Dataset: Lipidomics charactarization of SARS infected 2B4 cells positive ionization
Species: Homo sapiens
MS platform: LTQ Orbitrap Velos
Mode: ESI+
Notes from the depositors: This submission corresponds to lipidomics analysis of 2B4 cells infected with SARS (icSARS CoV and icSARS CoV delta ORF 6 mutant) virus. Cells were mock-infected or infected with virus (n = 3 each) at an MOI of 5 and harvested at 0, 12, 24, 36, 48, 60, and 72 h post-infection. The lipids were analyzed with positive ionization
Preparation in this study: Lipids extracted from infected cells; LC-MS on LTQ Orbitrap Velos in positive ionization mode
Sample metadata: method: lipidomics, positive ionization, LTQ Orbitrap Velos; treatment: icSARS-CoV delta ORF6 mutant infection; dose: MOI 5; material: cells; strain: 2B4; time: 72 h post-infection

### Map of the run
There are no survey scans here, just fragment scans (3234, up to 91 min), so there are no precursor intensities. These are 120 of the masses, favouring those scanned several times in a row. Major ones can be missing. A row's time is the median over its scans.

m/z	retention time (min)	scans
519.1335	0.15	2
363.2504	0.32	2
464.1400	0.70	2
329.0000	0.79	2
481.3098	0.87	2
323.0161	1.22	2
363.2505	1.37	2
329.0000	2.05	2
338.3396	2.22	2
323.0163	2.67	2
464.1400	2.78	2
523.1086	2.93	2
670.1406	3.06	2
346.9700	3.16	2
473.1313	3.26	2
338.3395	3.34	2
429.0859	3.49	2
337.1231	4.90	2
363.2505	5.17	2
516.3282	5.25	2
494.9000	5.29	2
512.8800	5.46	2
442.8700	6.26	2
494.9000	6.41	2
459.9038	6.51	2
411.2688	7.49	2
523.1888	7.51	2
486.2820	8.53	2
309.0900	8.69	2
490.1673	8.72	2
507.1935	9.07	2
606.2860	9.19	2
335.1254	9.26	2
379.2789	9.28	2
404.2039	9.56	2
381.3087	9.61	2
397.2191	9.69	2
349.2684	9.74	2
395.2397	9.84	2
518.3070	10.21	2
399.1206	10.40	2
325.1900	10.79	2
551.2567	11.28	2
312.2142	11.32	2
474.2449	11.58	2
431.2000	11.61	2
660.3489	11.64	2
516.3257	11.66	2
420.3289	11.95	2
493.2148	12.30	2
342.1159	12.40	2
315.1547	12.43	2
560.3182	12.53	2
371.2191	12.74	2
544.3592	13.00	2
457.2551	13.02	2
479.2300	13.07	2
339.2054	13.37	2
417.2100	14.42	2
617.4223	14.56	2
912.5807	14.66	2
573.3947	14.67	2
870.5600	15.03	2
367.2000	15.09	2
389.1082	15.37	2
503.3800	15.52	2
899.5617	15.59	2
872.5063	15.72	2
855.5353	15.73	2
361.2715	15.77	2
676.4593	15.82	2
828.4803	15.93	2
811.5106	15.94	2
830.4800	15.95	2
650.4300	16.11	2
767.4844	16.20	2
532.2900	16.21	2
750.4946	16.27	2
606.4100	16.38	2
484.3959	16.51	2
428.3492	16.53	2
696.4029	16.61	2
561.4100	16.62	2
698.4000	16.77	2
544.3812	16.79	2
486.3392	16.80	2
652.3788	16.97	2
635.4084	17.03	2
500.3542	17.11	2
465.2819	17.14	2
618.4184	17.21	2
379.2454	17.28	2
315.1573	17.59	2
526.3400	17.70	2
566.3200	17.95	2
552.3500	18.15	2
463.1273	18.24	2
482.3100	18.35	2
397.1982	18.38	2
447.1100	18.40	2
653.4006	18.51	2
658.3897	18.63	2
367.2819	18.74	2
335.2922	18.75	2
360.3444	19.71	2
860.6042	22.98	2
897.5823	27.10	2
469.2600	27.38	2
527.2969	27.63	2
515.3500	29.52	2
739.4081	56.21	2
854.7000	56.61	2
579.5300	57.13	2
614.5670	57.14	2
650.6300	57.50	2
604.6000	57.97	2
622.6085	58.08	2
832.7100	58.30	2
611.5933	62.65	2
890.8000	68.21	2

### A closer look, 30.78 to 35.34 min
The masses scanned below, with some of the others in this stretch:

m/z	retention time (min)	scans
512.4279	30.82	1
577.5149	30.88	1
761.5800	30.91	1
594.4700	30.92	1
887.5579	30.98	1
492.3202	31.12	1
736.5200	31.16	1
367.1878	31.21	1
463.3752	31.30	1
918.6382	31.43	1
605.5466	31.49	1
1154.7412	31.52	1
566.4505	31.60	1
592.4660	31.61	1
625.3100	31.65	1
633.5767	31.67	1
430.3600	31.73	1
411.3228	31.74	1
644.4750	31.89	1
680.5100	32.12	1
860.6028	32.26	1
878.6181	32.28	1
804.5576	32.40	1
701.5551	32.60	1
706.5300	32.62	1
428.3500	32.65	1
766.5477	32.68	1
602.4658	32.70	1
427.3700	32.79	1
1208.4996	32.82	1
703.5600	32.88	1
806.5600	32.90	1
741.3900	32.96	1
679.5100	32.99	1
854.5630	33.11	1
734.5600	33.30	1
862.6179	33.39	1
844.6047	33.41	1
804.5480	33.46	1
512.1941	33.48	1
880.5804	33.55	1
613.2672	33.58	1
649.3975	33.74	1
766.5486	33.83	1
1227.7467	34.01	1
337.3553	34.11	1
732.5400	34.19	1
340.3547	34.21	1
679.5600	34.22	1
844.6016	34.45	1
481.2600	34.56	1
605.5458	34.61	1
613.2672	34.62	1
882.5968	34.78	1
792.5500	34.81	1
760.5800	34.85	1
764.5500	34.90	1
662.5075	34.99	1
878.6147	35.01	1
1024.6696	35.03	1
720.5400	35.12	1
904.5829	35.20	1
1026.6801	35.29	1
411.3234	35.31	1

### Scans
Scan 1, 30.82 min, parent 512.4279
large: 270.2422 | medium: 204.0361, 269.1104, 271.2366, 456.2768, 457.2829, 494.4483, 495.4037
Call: Best ion formula, uncertain: C30H58NO5+.
Fragment ions: 495.4037 C30H55O5+ (NH3 lost); 270.2422 C16H32NO2+
Chance of each structure for C30H57NO5 [M+H]+: 5-dodecoxy-5-oxo-2-(tridecanoylamino)pentanoic acid, CCCCCCCCCCCCOC(=O)CCC(NC(=O)CCCCCCCCCCCC)C(=O)O, p=0.11; none of these, p=0.89

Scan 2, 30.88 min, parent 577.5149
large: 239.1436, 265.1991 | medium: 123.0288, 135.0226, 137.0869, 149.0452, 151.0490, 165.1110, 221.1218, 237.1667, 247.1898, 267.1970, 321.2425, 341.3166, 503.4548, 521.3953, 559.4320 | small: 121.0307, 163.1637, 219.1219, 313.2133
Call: Ion formula C37H69O4+; adduct and structure open. This scan alone may not settle the call.

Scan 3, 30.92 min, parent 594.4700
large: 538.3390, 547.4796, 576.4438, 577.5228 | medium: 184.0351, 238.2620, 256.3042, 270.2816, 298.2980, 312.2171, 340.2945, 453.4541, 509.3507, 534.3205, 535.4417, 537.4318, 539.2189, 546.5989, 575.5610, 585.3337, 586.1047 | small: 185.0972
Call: Best ion formula, uncertain: C35H64NO6+. This scan alone may not settle the call.

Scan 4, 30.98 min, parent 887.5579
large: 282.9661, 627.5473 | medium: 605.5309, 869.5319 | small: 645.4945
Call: Ion C47H84O13P+, likely [M+H]+ of C47H83O13P; structure open. This scan alone may not settle the call.

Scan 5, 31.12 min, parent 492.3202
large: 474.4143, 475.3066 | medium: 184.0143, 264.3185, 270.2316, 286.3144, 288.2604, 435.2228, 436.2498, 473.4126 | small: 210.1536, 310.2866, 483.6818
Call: Best ion formula, uncertain: C28H47NO4P+. This ion alone may not settle the call.

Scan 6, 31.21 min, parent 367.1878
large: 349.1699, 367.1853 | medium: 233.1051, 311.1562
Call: Best ion formula, uncertain: C23H27O4+. This scan alone may not settle the call. Much of the strong signal is not assigned to this ion.

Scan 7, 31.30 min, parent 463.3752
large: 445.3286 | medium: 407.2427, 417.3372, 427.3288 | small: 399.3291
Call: Best ion formula, uncertain: C29H51O4+. This scan alone may not settle the call. Much of the strong signal is not assigned to this ion.

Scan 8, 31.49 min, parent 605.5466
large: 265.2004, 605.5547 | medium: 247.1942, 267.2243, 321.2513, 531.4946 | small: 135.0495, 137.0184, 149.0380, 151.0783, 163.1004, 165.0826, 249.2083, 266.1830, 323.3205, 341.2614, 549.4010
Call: Ion formula C39H73O4+; adduct and structure open. This scan alone may not settle the call.

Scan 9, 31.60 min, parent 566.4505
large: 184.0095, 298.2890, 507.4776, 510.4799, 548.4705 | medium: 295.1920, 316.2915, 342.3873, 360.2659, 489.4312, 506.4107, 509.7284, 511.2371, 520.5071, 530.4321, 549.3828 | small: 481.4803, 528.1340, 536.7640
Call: Best ion formula, uncertain: C30H65NO6P+. This scan alone may not settle the call.

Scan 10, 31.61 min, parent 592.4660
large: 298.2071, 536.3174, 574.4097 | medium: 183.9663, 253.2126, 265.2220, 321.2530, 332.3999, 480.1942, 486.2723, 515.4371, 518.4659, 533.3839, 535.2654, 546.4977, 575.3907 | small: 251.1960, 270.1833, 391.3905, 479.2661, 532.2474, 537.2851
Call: Ion formula C32H67NO6P+; adduct and structure open. This scan alone may not settle the call.

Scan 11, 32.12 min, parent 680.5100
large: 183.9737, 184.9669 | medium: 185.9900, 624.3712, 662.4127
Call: Reads as inorganic or metal-containing ion.

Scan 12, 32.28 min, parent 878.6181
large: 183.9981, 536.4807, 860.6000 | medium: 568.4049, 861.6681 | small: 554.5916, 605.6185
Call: Best ion formula, uncertain: C46H88NO14+. This ion alone may not settle the call.
Fragment ions: 860.6000 C46H86NO13+ (H2O lost); 605.6185 C41H81O2+; 568.4049 C28H58NO10+

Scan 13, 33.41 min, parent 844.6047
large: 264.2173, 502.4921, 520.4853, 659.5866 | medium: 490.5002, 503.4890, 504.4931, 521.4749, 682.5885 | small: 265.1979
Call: Lipid: PS 40:2 (C46H86NO10P, [M+H]+).
Fragment ions: 520.4853 C30H67NO3P+; 502.4921 C34H64NO+; 490.5002 C33H64NO+; 265.1979 C13H29O5+; 264.2173 C13H30NO4+

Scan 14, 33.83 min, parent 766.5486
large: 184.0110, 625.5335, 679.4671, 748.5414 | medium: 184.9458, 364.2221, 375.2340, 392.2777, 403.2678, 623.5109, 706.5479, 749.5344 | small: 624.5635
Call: Precursor loses H2O to 748.5414, C2H8NO4P to 625.5335. No confident formula. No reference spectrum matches.

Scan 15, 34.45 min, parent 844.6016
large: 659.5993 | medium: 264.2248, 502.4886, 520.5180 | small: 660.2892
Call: Fragments are those of a phosphatidylserine. Mass fits PS 40:2, C46H86NO10P, as [M+H]+.
Fragment ions: 659.5993 C43H79O4+

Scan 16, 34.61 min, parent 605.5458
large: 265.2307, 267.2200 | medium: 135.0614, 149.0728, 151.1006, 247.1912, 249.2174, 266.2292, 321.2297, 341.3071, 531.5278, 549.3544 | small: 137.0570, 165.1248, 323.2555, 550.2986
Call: Ion formula C39H73O4+; adduct and structure open. This scan alone may not settle the call.

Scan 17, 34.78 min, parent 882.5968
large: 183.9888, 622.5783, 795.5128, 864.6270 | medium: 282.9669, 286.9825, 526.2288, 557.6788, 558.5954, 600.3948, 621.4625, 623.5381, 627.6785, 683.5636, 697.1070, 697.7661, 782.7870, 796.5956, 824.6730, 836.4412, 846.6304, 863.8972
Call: Best ion formula, uncertain: C52H85NO8P+. This scan alone may not settle the call.
Fragment ions: 796.5956 C49H83NO5P+ (C3H2O3 lost); 621.4625 C37H66O5P+; 600.3948 C32H59NO7P+; 558.5954 C39H76N+; 526.2288 C29H37NO6P+

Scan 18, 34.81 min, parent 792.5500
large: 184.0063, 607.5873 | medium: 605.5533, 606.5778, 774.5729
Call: Best ion formula, uncertain: C45H79NO8P+.
Fragment ions: 605.5533 C39H73O4+

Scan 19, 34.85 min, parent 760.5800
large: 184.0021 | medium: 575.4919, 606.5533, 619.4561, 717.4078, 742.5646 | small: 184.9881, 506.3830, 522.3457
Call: Best ion formula, uncertain: C42H83NO8P+. This scan alone may not settle the call.

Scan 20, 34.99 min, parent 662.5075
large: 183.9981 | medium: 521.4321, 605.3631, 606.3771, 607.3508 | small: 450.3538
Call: Likely the lipid PC O-28:1 (C36H72NO7P, [M+H]+). This scan alone may not settle the call.
Fragment ions: 521.4321 C29H62O5P+; 183.9981 C3H7NO6P+

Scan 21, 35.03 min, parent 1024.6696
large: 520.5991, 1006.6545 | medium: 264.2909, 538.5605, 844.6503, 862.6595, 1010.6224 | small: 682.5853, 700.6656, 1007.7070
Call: Best ion formula, uncertain: C52H98NO18+. This scan alone may not settle the call.
Fragment ions: 1006.6545 C52H96NO17+ (H2O lost); 862.6595 C47H92NO12+; 844.6503 C47H90NO11+

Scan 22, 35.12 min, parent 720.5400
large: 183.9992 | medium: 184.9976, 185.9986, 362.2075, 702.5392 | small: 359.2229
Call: Ranked ion formulas (unconfirmed): C39H80NO6P2+, score 0.23. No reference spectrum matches.

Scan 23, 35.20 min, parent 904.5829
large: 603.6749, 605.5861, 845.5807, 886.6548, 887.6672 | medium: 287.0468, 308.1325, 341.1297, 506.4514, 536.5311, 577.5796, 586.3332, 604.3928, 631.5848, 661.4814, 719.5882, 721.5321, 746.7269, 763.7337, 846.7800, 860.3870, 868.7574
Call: Tentatively the lipid PI 38:4 (C47H83O13P, [M+NH4]+). This scan alone may not settle the call.
Fragment ions: 845.5807 C46H86O11P+ (CHNO2 lost); 719.5882 C41H84O7P+; 605.5861 C40H77O3+; 586.3332 C26H53NO11P+; 308.1325 C12H22NO8+

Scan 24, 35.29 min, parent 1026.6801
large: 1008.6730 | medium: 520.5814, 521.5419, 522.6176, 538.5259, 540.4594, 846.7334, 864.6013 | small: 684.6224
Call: Best ion formula, uncertain: C52H98NO18+. The selected precursor is its M+2 isotope peak.

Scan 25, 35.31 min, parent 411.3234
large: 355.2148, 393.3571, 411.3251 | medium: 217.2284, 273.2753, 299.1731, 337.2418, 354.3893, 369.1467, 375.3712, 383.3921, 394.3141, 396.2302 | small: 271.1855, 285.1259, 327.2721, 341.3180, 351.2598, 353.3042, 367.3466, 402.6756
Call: Best ion formula, uncertain: C28H43O2+. This scan alone may not settle the call.

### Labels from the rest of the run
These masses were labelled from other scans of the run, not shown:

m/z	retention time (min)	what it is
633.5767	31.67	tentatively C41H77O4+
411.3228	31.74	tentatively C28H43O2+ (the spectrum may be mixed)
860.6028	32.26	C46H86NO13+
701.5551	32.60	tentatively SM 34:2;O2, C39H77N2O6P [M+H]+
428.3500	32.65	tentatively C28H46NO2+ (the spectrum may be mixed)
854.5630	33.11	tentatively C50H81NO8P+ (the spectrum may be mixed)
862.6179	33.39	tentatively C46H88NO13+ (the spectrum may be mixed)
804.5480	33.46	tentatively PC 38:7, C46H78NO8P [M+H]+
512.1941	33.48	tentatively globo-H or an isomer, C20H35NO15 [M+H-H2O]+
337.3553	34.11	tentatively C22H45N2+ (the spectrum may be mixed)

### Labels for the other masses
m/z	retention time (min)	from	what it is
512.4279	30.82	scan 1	tentatively C30H58NO5+
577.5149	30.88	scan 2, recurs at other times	probably C37H69O4+ (perhaps background, or a peak's tail)
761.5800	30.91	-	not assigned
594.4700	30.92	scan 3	tentatively C35H64NO6+
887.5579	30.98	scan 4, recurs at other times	probably C47H83O13P [M+H]+ (perhaps background, or a peak's tail)
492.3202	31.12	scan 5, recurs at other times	tentatively C28H47NO4P+ (perhaps background, or a peak's tail)
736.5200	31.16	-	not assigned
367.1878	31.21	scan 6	tentatively C23H27O4+ (the spectrum may be mixed)
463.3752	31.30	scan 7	tentatively C29H51O4+ (the spectrum may be mixed)
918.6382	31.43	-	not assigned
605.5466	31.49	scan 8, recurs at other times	probably C39H73O4+ (perhaps background, or a peak's tail)
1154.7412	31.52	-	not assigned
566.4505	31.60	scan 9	tentatively C30H65NO6P+
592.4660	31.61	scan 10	probably C32H67NO6P+
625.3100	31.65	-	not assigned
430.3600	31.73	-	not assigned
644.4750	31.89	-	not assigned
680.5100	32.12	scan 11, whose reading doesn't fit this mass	not assigned
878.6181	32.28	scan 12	tentatively C46H88NO14+
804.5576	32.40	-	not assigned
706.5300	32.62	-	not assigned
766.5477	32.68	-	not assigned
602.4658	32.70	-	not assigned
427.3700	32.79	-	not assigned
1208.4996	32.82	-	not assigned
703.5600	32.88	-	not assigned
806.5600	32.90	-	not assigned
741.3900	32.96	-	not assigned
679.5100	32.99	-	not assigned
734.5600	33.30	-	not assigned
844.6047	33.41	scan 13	PS 40:2, C46H86NO10P [M+H]+
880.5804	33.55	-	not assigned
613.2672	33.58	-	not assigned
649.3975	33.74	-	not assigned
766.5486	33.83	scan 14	not assigned
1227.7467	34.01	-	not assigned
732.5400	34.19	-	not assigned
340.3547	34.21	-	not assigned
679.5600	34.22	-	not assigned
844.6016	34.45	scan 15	PS 40:2, C46H86NO10P [M+H]+
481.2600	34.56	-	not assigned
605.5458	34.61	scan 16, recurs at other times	probably C39H73O4+ (perhaps background, or a peak's tail)
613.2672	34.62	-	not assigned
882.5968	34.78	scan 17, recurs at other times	tentatively C52H85NO8P+ (perhaps background, or a peak's tail)
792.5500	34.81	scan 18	tentatively C45H79NO8P+
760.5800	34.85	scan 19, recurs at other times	tentatively C42H83NO8P+ (perhaps background, or a peak's tail)
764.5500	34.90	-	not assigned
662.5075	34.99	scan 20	likely PC O-28:1, C36H72NO7P [M+H]+
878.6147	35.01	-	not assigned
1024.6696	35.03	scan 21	tentatively C52H98NO18+
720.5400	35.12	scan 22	not assigned
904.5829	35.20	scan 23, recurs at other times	tentatively PI 38:4, C47H83O13P [M+NH4]+ (perhaps background, or a peak's tail)
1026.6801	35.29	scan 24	perhaps an isotope peak of C52H98NO18+
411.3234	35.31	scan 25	tentatively C28H43O2+